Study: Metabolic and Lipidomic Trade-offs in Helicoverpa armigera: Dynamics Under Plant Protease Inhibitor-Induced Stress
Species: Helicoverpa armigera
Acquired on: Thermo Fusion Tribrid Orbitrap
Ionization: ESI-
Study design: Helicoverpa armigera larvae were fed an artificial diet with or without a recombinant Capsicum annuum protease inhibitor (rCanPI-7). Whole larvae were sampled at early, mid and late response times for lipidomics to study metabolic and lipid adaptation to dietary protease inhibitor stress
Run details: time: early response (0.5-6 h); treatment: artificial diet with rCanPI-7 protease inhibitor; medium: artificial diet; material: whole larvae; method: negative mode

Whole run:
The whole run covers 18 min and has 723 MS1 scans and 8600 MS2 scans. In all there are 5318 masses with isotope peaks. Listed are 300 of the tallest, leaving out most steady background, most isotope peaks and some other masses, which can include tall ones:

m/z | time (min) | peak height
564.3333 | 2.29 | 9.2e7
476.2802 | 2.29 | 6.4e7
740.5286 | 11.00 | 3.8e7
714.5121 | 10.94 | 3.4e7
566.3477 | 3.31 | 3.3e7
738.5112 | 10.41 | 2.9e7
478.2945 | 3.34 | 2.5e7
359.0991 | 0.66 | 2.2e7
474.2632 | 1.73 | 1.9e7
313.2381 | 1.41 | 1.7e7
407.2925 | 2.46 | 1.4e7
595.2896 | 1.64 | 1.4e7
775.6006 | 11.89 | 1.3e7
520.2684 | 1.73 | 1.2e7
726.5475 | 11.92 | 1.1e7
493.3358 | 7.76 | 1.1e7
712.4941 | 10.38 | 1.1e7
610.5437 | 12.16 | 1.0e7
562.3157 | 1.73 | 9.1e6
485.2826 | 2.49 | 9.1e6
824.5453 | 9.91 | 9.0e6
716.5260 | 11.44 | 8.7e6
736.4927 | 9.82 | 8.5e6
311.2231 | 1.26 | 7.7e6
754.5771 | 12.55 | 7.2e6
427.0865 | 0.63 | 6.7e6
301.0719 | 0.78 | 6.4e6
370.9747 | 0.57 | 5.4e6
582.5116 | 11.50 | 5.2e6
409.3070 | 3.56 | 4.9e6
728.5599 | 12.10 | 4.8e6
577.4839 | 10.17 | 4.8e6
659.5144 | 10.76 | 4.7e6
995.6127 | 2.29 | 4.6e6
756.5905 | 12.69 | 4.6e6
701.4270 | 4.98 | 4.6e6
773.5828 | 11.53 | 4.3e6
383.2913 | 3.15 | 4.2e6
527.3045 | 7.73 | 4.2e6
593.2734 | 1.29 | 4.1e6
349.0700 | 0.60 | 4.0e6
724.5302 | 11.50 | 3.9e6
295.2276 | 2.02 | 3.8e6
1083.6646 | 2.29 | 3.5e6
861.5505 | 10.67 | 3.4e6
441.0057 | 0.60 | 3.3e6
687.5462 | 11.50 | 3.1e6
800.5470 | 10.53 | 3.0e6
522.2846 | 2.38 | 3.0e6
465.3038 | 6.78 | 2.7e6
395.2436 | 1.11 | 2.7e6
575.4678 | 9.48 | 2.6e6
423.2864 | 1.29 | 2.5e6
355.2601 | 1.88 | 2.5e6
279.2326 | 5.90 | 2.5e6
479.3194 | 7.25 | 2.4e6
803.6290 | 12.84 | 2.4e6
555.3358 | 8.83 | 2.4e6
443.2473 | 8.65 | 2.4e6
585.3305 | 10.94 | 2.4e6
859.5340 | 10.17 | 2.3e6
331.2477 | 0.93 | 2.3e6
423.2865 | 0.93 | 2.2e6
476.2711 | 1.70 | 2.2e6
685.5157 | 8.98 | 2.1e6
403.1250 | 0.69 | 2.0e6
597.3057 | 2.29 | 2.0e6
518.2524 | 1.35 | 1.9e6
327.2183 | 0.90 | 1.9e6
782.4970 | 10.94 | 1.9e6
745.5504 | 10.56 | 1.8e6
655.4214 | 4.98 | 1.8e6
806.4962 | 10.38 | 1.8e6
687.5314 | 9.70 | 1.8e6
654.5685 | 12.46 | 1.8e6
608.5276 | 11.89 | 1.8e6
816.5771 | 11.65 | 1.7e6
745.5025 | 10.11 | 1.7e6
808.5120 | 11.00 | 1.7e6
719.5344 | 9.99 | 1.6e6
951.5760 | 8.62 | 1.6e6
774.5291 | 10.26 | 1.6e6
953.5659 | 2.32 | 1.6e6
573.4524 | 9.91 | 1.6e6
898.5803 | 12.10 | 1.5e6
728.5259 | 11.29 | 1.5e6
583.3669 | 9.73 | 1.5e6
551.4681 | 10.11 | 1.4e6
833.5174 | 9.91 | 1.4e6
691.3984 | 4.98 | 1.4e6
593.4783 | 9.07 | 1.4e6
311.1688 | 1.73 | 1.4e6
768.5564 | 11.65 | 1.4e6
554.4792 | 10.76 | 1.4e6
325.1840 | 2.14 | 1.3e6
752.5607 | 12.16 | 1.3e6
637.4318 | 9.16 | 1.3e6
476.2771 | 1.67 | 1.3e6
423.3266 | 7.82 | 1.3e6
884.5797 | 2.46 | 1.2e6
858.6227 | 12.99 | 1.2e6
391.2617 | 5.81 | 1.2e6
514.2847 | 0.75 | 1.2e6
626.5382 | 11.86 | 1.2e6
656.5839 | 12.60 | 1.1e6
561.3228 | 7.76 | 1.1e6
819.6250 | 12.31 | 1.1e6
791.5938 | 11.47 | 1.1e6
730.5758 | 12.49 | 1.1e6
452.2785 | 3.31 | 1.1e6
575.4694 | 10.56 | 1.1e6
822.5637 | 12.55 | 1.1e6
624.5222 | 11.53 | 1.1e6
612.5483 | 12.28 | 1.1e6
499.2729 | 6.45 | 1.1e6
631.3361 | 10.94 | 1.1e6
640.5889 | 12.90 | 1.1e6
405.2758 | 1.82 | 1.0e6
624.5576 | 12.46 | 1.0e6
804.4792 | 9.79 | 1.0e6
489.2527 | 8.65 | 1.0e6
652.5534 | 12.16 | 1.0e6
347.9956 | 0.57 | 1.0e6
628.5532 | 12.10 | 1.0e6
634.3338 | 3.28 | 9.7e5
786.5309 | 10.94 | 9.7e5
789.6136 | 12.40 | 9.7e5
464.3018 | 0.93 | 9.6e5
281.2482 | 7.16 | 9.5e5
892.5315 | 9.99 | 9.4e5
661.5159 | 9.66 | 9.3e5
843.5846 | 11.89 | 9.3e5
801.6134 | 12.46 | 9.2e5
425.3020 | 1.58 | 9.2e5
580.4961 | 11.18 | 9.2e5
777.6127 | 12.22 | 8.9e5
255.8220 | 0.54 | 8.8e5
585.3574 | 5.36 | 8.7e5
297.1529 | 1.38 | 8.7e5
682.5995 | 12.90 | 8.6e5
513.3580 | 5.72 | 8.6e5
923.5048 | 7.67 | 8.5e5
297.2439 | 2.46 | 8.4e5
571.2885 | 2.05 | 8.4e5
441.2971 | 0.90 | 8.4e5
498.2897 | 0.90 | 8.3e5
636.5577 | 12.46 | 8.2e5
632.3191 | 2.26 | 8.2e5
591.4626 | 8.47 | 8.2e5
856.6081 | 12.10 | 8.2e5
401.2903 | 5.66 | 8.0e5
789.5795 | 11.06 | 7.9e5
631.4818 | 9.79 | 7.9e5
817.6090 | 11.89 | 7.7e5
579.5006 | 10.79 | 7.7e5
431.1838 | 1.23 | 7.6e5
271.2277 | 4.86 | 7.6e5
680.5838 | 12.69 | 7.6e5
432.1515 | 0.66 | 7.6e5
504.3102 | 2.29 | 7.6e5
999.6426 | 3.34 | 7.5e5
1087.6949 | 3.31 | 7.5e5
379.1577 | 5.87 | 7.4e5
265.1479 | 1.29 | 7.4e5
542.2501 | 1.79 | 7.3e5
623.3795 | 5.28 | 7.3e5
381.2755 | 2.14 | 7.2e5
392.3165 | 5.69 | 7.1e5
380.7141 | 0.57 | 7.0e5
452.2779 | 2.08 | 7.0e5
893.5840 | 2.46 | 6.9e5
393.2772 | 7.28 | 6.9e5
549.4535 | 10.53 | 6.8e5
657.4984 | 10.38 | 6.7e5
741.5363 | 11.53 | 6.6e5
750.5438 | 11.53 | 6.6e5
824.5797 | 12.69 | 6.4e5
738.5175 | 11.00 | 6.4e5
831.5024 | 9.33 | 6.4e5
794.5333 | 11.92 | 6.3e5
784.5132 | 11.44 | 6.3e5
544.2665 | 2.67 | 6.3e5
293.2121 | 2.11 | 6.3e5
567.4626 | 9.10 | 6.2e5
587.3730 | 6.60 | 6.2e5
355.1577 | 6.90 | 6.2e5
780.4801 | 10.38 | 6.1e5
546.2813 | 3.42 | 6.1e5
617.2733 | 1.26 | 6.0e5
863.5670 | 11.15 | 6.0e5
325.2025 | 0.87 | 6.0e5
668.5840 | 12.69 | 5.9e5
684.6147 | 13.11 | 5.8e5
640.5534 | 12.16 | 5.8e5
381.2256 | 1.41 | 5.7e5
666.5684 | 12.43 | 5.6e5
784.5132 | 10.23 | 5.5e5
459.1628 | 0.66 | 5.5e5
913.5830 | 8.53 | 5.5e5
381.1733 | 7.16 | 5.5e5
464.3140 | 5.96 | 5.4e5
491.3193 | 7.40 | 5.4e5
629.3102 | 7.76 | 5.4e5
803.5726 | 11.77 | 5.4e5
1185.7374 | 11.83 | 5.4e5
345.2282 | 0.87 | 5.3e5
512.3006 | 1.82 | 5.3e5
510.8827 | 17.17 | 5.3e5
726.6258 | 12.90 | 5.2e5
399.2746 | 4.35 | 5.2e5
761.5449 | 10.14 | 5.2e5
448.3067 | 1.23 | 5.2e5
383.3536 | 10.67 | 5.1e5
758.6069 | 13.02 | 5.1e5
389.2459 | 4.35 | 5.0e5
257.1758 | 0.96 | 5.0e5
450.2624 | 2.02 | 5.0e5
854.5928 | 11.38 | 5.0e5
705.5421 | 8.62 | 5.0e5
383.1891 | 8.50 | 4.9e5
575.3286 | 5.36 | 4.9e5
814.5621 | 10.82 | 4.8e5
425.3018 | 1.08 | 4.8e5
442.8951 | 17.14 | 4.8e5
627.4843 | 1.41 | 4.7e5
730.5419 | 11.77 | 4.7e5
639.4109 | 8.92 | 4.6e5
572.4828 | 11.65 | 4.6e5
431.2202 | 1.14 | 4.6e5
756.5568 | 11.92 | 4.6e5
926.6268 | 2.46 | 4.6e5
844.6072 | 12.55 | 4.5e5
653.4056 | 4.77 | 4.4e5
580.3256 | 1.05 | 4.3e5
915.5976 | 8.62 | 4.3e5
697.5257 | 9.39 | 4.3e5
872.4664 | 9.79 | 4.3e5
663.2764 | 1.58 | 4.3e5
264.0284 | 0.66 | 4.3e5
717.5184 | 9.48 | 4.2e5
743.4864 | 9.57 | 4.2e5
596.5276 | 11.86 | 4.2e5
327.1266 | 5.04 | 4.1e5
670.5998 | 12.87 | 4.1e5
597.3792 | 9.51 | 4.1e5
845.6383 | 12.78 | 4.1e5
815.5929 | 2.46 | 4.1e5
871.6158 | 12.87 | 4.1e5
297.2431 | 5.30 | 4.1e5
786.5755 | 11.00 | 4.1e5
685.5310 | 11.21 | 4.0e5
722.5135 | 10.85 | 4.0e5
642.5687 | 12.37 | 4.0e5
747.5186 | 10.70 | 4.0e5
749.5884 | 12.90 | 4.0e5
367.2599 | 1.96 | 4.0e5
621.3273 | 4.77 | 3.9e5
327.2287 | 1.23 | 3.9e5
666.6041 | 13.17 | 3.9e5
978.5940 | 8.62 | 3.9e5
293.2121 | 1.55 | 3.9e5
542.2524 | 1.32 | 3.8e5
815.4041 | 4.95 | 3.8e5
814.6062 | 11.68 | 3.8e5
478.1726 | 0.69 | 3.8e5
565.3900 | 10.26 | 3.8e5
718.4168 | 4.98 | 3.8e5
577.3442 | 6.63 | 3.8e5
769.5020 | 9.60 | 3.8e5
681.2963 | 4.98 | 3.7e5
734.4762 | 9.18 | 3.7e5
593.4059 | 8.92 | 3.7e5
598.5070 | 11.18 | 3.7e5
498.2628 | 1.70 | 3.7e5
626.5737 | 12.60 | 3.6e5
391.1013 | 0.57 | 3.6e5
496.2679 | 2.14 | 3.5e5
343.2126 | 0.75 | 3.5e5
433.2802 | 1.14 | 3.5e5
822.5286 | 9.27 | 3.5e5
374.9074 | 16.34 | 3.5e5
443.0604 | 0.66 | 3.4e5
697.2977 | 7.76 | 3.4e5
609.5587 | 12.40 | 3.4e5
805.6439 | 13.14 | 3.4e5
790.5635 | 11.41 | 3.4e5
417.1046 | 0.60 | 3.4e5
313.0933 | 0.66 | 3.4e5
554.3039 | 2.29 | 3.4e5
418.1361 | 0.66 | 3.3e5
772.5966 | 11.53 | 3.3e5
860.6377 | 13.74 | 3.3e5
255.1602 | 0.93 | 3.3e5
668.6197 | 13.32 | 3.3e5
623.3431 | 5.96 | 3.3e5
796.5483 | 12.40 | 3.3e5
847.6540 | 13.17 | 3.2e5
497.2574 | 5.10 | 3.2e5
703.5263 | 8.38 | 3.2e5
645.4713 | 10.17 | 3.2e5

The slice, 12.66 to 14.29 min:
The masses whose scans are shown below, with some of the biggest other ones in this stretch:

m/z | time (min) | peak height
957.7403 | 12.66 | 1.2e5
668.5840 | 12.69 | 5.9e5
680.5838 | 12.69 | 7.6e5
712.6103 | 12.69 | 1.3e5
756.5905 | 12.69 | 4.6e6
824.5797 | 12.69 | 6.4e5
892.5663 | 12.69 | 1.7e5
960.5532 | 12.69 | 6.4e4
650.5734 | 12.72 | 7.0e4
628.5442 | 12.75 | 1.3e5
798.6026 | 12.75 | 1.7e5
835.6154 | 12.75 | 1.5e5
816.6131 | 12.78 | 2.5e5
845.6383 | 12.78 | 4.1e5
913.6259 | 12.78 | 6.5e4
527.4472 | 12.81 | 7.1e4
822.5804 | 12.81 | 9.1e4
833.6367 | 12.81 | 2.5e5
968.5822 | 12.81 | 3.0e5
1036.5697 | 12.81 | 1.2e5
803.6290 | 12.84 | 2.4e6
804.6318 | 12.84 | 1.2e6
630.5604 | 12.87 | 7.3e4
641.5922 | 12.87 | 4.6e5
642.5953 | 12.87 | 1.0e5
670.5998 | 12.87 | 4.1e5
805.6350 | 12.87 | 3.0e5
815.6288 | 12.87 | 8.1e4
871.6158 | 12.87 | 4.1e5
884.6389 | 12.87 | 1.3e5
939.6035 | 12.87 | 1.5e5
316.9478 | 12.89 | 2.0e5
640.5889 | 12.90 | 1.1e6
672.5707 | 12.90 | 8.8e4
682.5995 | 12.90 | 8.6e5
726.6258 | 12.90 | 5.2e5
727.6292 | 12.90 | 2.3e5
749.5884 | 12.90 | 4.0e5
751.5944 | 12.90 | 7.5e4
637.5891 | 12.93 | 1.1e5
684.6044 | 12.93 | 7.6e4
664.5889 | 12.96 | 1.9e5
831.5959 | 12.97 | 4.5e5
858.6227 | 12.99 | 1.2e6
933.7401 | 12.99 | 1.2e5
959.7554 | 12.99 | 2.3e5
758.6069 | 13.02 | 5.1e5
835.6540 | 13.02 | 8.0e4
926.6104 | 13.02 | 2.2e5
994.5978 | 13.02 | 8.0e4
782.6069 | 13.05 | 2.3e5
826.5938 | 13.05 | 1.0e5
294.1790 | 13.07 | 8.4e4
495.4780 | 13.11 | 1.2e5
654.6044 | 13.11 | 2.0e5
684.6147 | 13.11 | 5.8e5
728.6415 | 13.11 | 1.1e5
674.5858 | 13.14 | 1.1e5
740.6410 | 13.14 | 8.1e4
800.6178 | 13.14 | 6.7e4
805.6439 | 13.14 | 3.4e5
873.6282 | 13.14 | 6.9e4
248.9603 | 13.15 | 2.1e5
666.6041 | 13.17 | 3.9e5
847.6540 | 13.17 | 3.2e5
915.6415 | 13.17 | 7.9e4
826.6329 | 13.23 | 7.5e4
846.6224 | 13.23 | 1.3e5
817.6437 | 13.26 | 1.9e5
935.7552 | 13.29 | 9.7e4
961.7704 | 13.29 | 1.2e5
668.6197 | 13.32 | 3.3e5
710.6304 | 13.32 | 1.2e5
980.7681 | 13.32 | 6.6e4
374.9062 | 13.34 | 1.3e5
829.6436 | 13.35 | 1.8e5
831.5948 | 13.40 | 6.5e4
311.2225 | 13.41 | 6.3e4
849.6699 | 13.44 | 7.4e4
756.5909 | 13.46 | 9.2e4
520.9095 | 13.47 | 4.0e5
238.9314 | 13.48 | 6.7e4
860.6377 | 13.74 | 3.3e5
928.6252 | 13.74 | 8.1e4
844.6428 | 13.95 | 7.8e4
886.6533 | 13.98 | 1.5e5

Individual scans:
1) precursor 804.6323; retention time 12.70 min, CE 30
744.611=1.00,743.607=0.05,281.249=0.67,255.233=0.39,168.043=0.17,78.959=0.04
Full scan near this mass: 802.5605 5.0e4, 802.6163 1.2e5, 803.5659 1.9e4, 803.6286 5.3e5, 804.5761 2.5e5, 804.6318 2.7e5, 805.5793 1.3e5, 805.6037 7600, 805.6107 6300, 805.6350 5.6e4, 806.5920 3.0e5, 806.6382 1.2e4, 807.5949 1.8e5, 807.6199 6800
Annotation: Lipid SM 38:1;O2 (C43H87N2O6P, [M+HCOO]-); chains and positions are not fixed. The selected precursor is its M+1 isotope peak. Estimated probability 0.92.

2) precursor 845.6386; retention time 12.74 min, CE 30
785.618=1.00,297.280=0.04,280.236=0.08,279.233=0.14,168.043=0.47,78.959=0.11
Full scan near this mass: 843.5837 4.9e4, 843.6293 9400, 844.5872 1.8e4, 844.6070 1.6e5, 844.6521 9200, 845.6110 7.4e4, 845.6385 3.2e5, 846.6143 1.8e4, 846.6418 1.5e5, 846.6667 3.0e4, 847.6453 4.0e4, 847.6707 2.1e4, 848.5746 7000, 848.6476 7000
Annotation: A weak lead: SM 40:2;O3, C45H89N2O7P, [M+HCOO]-. Estimated probability 0.83.
Fragment ions:
785.618: C44H86N2O7P- loss of C2H4O2
297.280: C19H37O2-
279.233: C18H31O2-
168.043: C4H11NO4P-
78.959: O3P-

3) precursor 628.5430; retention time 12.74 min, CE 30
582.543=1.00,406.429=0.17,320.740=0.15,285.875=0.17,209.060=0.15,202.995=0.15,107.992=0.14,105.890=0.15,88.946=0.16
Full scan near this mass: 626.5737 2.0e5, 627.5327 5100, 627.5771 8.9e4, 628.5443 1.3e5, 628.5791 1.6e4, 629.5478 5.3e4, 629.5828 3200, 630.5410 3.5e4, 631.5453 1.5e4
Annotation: Likely inorganic or metal-containing ion. Estimated probability 0.65.

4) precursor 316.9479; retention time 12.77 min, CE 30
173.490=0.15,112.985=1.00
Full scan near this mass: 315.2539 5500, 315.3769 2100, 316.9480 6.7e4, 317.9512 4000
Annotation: Likely inorganic or metal-containing ion. A better scan would help confirm this. Estimated probability 0.78.

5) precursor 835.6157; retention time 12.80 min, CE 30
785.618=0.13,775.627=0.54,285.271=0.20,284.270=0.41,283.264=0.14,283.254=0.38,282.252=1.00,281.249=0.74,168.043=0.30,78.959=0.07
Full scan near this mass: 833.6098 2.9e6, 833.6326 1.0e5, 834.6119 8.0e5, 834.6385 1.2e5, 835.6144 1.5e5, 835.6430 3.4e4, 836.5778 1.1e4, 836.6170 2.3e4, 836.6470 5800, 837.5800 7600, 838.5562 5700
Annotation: Tentative composition C44H88N2O10P-. This ion alone may not settle the call.

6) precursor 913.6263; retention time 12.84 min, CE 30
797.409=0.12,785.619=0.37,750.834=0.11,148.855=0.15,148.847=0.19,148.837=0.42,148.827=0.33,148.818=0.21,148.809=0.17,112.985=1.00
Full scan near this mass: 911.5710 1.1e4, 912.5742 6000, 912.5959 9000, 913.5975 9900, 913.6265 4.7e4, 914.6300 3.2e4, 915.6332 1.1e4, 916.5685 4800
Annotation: Comes out with scan 2, and the two masses fit one molecule, C45H89N2O7P, as [M+HCOO]- there and [M+HCOO+HCOONa]- here. The ion is then C47H91N2NaO11P-.

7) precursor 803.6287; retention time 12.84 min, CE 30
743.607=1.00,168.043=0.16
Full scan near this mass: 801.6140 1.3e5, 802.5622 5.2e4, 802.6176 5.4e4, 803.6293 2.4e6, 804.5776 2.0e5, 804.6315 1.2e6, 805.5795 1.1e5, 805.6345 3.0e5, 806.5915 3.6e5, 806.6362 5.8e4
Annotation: Lipid SM 38:1;O2 (C43H87N2O6P, [M+HCOO]-); chains and positions are not fixed. Estimated probability 0.99.
Fragment ions:
743.607: C42H84N2O6P- loss of C2H4O2
168.043: C4H11NO4P-

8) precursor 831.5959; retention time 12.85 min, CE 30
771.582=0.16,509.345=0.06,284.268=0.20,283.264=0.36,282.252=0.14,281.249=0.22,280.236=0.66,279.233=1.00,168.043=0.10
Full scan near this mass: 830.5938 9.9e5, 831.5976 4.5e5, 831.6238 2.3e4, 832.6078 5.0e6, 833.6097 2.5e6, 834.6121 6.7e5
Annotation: Lipid PC 36:2 (C44H84NO8P, [M+HCOO]-); chains and positions are not fixed. The selected precursor is its M+1 isotope peak. Estimated probability 0.93.

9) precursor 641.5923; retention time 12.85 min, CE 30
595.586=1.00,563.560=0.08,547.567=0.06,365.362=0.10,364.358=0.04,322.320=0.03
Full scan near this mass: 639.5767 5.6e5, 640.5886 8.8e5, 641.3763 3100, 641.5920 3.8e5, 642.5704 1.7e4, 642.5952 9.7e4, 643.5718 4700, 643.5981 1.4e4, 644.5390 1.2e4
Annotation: Likely inorganic or metal-containing ion. Estimated probability 0.80.

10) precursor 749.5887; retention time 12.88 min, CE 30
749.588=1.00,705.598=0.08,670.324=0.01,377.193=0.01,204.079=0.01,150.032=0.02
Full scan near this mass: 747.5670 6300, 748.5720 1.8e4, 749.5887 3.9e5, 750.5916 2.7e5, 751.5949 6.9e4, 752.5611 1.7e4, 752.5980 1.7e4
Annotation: Ion C52H77O3-, likely [M-H]- of C52H78O3; structure open. Estimated probability 0.74.
Fragment ions:
749.588: C52H77O3- precursor
705.598: C51H77O- loss of CO2
204.079: C12H12O3-•
150.032: C8H6O3-•
Possible structures for C52H78O3 [M-H]- (probability):
4-hydroxy-3-all-trans-nonaprenylbenzoic acid, CC(C)=CCCC(C)=CCCC(C)=CCCC(C)=CCCC(C)=CCCC(C)=CCCC(C)=CCCC(C)=CCCC(C)=CCc1cc(C(=O)O)ccc1O (0.37)
not listed (0.63)

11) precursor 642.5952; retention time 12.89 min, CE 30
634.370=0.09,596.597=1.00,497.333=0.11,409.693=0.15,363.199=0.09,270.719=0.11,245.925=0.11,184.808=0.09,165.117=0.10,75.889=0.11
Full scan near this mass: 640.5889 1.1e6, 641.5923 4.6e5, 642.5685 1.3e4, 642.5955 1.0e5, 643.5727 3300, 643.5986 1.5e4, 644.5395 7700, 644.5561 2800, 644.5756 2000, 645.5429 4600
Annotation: Likely inorganic or metal-containing ion. Estimated probability 0.65.

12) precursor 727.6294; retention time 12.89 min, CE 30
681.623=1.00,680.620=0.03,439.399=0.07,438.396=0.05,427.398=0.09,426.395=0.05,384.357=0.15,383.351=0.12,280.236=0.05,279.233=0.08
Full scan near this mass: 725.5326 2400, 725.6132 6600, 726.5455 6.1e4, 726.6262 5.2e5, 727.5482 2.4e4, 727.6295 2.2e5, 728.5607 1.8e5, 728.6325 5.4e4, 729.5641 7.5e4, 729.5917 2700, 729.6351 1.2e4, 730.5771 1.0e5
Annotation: The ion is C43H84NO7-. Estimated probability 0.98. Likely class: Sphingolipids. The selected precursor is its M+1 isotope peak.

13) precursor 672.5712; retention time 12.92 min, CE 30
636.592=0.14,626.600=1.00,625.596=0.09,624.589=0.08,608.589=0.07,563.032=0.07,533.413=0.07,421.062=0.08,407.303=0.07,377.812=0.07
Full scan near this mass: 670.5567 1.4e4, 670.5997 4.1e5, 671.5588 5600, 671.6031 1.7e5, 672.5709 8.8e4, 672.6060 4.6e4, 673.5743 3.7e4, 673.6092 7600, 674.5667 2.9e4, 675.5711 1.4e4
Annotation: Likely inorganic or metal-containing ion. Estimated probability 0.65.

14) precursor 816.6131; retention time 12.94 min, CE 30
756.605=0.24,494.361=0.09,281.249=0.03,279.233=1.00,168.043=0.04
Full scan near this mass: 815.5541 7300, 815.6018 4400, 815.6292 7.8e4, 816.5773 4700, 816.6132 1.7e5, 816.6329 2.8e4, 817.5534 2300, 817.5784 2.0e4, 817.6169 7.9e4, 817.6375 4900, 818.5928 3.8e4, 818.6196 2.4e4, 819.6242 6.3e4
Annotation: The ion is C45H87NO9P-. Estimated probability 1.00. Likely class: Glycerophospholipids.
Fragment ions:
494.361: C25H53NO6P-
279.233: C18H31O2-
168.043: C4H11NO4P-

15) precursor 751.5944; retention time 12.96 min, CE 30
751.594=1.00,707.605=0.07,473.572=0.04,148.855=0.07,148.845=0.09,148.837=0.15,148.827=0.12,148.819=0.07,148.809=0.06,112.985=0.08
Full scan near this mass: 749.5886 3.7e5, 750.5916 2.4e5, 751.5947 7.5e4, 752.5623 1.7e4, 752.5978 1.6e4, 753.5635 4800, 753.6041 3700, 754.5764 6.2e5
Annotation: Tentative composition C52H77O3-. The selected precursor is its M+2 isotope peak.

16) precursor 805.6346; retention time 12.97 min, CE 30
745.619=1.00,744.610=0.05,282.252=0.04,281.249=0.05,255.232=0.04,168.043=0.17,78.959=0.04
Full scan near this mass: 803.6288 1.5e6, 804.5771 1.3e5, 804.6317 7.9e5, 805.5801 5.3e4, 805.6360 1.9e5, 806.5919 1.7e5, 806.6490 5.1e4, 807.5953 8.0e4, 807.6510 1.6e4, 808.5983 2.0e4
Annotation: Probably SM 38:1;O2, C43H87N2O6P, as [M+HCOO]-. The selected precursor is its M+2 isotope peak. Estimated probability 0.79.

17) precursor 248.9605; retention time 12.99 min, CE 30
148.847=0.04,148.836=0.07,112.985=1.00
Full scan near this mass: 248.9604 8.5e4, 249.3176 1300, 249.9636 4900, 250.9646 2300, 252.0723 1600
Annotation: Likely inorganic or metal-containing ion. Estimated probability 0.80.

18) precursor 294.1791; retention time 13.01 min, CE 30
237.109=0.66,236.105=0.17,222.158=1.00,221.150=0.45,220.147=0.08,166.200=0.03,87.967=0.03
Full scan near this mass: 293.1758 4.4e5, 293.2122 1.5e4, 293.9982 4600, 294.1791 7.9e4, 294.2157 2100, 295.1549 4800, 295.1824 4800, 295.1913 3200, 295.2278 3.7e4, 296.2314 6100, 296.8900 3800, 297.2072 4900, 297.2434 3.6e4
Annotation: The ion is C17H25O4-. The selected precursor is its M+1 isotope peak.

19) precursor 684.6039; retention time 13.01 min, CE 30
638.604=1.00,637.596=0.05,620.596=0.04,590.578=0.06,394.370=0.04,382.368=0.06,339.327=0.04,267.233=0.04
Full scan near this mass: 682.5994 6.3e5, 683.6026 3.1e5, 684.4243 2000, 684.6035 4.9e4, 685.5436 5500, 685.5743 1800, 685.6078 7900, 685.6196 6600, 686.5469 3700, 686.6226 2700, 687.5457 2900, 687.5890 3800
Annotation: Likely inorganic or metal-containing ion. Estimated probability 0.80.

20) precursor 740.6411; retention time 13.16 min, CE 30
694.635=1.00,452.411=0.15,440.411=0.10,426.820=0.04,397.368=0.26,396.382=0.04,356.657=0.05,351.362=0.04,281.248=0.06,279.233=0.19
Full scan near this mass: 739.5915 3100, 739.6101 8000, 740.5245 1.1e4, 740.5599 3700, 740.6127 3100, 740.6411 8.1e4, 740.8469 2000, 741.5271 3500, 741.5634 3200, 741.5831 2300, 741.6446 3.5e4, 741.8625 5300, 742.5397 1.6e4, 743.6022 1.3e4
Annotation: The ion is C44H86NO7-. Estimated probability 1.00. Likely class: Sphingolipids.
Fragment ions:
694.635: C43H84NO5- loss of CH2O2
452.411: C28H54NO3-
440.411: C27H54NO3-
397.368: C25H49O3-
396.382: C25H50NO2-
351.362: C24H47O-
281.248: C18H33O2-
279.233: C18H31O2-

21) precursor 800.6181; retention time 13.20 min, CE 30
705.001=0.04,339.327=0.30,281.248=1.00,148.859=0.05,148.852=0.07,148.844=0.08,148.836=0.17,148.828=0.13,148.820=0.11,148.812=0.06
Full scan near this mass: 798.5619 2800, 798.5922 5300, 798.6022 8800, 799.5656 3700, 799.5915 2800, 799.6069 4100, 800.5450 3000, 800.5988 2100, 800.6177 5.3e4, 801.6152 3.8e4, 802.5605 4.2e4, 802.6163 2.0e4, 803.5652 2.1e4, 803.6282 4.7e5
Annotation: Ion C45H87NO8P-, likely [M-H]- of C45H88NO8P; structure open. Estimated probability 0.94. Likely class: Glycerophospholipids.
Fragment ions:
339.327: C22H43O2-
281.248: C18H33O2-

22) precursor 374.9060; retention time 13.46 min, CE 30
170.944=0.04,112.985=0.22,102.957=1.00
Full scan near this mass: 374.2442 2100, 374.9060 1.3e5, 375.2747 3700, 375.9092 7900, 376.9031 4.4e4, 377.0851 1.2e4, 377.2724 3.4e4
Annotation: Likely salt cluster ion: C5H5O10ClNa5-. Estimated probability 0.97.

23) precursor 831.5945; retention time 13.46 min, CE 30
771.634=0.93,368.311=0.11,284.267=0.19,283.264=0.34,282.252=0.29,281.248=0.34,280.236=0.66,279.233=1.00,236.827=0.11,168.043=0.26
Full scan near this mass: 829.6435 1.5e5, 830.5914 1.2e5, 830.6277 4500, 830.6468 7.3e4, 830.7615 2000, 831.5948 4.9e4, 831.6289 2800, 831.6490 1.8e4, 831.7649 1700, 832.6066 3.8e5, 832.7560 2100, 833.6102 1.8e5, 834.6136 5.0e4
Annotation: The ion is C45H85NO10P-. The selected precursor is its M+1 isotope peak.

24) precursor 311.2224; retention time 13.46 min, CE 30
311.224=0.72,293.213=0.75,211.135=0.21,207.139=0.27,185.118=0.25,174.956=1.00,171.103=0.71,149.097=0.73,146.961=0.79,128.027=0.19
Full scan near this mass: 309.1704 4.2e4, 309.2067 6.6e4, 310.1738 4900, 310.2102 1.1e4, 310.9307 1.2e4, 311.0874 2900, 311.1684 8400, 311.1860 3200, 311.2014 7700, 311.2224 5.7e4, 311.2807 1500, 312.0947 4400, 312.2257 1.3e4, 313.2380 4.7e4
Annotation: Tentative composition C18H31O4-. Estimated probability 0.67.
Fragment ions:
311.224: C18H31O4- precursor
293.213: C18H29O3- loss of H2O
211.135: C12H19O3- loss of C6H12O
207.139: C13H19O2- loss of C5H12O2
185.118: C10H17O3- loss of C8H14O
171.103: C9H15O3- loss of C9H16O
149.097: C10H13O- loss of C8H18O3

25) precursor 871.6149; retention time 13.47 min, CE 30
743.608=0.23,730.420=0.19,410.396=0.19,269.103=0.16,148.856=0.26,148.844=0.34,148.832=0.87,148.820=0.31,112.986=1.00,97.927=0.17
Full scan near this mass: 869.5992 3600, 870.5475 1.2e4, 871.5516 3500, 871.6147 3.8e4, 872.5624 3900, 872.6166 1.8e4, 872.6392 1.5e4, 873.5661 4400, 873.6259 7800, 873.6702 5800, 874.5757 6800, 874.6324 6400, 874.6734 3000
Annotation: This mass peaks at the same time as that of scan 7, and the two masses fit one molecule, C43H87N2O6P, as [M+HCOO]- there and [M+HCOO+HCOONa]- here. So this ion is probably C45H89N2NaO10P-.

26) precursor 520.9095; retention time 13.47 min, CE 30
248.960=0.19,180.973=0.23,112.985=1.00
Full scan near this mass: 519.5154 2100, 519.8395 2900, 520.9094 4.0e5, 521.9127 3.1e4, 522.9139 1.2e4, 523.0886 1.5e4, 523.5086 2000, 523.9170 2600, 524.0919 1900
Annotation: Likely inorganic or metal-containing ion. Estimated probability 0.80.

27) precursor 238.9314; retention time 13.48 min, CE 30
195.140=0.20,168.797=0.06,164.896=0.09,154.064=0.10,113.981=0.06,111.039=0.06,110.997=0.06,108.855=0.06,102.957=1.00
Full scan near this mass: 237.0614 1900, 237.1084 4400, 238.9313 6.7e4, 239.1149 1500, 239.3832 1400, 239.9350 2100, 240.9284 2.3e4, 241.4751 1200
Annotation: Likely inorganic or metal-containing ion. A better scan would help confirm this. Estimated probability 0.78.

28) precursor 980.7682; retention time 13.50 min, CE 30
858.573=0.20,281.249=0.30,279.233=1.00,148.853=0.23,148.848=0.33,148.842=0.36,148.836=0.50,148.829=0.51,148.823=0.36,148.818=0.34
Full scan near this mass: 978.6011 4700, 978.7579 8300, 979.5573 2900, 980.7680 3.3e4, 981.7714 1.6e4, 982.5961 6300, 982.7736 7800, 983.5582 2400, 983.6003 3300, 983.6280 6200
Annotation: Tentative composition C57H107NO9P-. Some main peaks are unassigned, so the spectrum may be mixed.

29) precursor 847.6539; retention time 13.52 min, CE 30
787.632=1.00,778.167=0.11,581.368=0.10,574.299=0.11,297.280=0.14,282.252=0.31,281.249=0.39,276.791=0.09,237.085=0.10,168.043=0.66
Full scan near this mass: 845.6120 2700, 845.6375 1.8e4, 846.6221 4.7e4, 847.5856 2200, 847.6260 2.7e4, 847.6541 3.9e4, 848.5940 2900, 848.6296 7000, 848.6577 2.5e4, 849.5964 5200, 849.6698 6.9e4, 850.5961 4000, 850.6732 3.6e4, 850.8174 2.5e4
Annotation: Probably SM 40:1;O3, C45H91N2O7P, as [M+HCOO]-. Estimated probability 0.74.
Fragment ions:
787.632: C44H88N2O7P- loss of C2H4O2
297.280: C19H37O2-
281.249: C18H33O2-
168.043: C4H11NO4P-

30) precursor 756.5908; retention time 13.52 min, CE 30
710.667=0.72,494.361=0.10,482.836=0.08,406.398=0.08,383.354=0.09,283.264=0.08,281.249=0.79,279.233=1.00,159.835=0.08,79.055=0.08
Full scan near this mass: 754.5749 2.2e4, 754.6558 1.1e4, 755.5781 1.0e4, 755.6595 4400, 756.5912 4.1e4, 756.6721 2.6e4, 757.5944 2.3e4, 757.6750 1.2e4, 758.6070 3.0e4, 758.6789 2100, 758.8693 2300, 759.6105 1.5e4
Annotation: Ion C43H83NO7P-, likely [M-H]- of C43H84NO7P; structure open. Estimated probability 0.79. Likely class: Glycerophospholipids.
Fragment ions:
494.361: C25H53NO6P-
383.354: C24H47O3-
283.264: C18H35O2-
281.249: C18H33O2-
279.233: C18H31O2-
79.055: C6H7-

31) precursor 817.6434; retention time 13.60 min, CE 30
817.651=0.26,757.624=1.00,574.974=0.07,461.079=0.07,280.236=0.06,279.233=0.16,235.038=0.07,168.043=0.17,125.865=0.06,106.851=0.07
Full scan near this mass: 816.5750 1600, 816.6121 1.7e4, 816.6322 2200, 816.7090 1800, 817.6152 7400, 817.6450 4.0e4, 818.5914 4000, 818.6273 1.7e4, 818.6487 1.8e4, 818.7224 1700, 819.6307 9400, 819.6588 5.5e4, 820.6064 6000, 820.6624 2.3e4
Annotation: [M+HCOO]- of SM 39:1;O2, C44H89N2O6P (rule-based lipid annotation). Sum composition; the individual chains are not resolved.
Fragment ions:
817.651: C45H90N2O8P- precursor
757.624: C43H86N2O6P- loss of C2H4O2
279.233: C18H31O2-
235.038: C8H12O6P-
168.043: C4H11NO4P-

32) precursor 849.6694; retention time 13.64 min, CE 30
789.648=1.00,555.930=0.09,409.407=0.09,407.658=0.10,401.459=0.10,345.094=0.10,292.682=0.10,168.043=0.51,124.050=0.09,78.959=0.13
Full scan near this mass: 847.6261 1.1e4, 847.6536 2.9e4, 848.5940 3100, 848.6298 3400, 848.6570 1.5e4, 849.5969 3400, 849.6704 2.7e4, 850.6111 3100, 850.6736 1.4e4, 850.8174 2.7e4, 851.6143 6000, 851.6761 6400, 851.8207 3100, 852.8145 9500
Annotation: Lipid SM 40:0;O3 (C45H93N2O7P, [M+HCOO]-); chains and positions are not fixed. Estimated probability 0.94.
Fragment ions:
789.648: C44H90N2O7P- loss of C2H4O2
409.407: C27H53O2-
168.043: C4H11NO4P-
78.959: O3P-

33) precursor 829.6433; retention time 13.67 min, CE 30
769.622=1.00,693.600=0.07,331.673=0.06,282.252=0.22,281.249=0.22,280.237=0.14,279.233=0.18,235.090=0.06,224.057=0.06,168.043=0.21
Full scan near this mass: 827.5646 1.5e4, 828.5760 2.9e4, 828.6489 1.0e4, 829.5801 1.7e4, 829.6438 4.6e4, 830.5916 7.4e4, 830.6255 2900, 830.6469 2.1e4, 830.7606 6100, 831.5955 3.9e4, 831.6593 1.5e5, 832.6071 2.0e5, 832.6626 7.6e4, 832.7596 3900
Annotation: Lipid: SM 40:2;O2 (C45H89N2O6P, [M+HCOO]-).
Fragment ions:
769.622: C44H86N2O6P- loss of C2H4O2
281.249: C18H33O2-
279.233: C18H31O2-
224.057: C10H10NO5-
168.043: C4H11NO4P-

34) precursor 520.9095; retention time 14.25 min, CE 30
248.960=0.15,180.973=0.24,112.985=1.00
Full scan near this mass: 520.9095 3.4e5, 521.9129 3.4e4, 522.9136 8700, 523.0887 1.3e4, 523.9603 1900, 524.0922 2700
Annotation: Likely inorganic or metal-containing ion. Estimated probability 0.80.

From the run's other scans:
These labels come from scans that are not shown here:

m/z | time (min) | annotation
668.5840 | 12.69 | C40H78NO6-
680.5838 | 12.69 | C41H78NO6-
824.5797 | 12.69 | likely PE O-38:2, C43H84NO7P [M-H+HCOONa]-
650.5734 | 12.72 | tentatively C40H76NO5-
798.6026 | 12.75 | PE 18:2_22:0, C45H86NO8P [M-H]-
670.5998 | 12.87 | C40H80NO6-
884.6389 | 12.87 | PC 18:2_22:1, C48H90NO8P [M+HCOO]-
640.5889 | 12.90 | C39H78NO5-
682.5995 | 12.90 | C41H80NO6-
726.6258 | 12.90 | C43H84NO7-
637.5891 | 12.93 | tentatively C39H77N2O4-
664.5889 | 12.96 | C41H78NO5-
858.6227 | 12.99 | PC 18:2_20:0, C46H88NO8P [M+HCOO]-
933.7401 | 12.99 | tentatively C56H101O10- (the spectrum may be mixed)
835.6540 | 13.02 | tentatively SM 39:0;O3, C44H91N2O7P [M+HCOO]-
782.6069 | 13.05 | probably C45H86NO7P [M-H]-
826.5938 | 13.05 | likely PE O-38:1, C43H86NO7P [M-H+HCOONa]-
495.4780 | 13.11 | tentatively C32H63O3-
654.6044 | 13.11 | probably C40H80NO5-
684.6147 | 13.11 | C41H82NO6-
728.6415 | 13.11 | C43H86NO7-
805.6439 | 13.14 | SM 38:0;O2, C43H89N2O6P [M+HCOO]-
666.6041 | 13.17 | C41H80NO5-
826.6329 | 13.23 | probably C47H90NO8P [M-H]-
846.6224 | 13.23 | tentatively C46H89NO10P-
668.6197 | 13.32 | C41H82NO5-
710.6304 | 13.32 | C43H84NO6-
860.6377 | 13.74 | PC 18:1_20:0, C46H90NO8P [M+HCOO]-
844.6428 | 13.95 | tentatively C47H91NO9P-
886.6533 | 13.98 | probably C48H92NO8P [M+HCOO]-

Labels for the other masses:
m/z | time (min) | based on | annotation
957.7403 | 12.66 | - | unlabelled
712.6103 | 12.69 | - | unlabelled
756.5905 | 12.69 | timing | probably [M-H]- of the molecule that gives 824.5797 (likely PE O-38:2)
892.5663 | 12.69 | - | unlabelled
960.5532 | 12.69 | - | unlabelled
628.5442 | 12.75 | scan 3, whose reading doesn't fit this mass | unlabelled
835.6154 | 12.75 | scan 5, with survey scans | probably an isotope peak of 832.6077, and not the ion that its scan alone suggests
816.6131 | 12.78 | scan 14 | C45H87NO9P-
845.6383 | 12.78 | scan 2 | tentatively SM 40:2;O3, C45H89N2O7P [M+HCOO]-
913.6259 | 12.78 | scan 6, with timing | probably [M+HCOO+HCOONa]- of the molecule that gives 845.6383 (tentatively SM 40:2;O3)
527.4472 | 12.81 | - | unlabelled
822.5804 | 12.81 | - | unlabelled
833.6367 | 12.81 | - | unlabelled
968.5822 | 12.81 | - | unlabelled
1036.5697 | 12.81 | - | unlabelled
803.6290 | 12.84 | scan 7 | SM 38:1;O2, C43H87N2O6P [M+HCOO]-
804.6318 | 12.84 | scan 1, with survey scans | probably an isotope peak of 803.6290
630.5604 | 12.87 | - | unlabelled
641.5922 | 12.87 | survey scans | probably an isotope peak of 640.5889
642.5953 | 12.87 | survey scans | probably an isotope peak of 640.5889
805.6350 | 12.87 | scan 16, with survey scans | probably an isotope peak of 803.6290
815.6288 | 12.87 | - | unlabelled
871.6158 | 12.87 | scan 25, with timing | probably [M+HCOO+HCOONa]- of the molecule that gives 803.6290 (SM 38:1;O2)
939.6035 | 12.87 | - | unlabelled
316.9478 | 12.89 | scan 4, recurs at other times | probably an inorganic or metal-containing ion (perhaps background, or a peak's tail)
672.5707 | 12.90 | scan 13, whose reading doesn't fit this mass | unlabelled
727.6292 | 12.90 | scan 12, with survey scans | probably an isotope peak of 726.6258
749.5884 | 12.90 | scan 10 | probably C52H78O3 [M-H]-
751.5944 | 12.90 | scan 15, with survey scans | probably an isotope peak of 749.5884
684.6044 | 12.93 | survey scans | probably an isotope peak of 682.5995
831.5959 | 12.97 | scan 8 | perhaps an isotope peak of C45H85NO10P-
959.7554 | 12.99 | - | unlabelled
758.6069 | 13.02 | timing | probably [M-H]- of the molecule that gives 826.5938 (likely PE O-38:1)
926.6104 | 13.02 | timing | probably [M+HCOO+HCOONa]- of the molecule that gives 858.6227 (PC 18:2_20:0)
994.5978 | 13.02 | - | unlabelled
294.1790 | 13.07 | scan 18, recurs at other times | perhaps an isotope peak of C17H25O4- (perhaps background, or a peak's tail)
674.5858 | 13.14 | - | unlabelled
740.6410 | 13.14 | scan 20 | C44H86NO7-
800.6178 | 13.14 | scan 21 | probably C45H88NO8P [M-H]-
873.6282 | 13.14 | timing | probably [M+HCOO+HCOONa]- of the molecule that gives 805.6439 (SM 38:0;O2)
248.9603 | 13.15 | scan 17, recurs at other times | probably an inorganic or metal-containing ion (perhaps background, or a peak's tail)
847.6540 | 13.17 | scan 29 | likely SM 40:1;O3, C45H91N2O7P [M+HCOO]-
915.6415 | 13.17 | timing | probably [M+HCOO+HCOONa]- of the molecule that gives 847.6540 (likely SM 40:1;O3)
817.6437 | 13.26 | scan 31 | SM 39:1;O2, C44H89N2O6P [M+HCOO]-
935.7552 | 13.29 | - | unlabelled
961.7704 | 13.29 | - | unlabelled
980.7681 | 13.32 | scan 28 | tentatively C57H107NO9P- (the spectrum may be mixed)
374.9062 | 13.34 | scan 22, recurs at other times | probably a salt cluster ion (perhaps background, or a peak's tail)
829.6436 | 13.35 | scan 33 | SM 40:2;O2, C45H89N2O6P [M+HCOO]-
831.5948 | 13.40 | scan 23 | perhaps an isotope peak of C45H85NO10P-
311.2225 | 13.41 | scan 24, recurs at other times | tentatively C18H31O4- (perhaps background, or a peak's tail)
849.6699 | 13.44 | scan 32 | SM 40:0;O3, C45H93N2O7P [M+HCOO]-
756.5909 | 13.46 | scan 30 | probably C43H84NO7P [M-H]-
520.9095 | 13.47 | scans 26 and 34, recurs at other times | probably an inorganic or metal-containing ion (perhaps background, or a peak's tail)
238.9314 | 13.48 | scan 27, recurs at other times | probably an inorganic or metal-containing ion (perhaps background, or a peak's tail)
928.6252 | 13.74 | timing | probably [M+HCOO+HCOONa]- of the molecule that gives 860.6377 (PC 18:1_20:0)

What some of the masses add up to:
- At 12.69 min, 2 masses probably come from one molecule, likely PE O-38:2 (C43H84NO7P): 824.5797 [M-H+HCOONa]- and 756.5905 [M-H]-.
- At 12.78 min, 2 masses probably come from one molecule, tentatively SM 40:2;O3 (C45H89N2O7P): 845.6383 [M+HCOO]- and 913.6259 [M+HCOO+HCOONa]-.
- At 12.84 min, 2 masses probably come from one molecule, SM 38:1;O2 (C43H87N2O6P): 803.6290 [M+HCOO]- and 871.6158 [M+HCOO+HCOONa]-.
- At 12.99 min, 2 masses probably come from one molecule, PC 18:2_20:0 (C46H88NO8P): 858.6227 [M+HCOO]- and 926.6104 [M+HCOO+HCOONa]-.
- At 13.05 min, 2 masses probably come from one molecule, likely PE O-38:1 (C43H86NO7P): 826.5938 [M-H+HCOONa]- and 758.6069 [M-H]-.
- At 13.14 min, 2 masses probably come from one molecule, SM 38:0;O2 (C43H89N2O6P): 805.6439 [M+HCOO]- and 873.6282 [M+HCOO+HCOONa]-.
- At 13.17 min, 2 masses probably come from one molecule, likely SM 40:1;O3 (C45H91N2O7P): 847.6540 [M+HCOO]- and 915.6415 [M+HCOO+HCOONa]-.
- At 13.74 min, 2 masses probably come from one molecule, PC 18:1_20:0 (C46H90NO8P): 860.6377 [M+HCOO]- and 928.6252 [M+HCOO+HCOONa]-.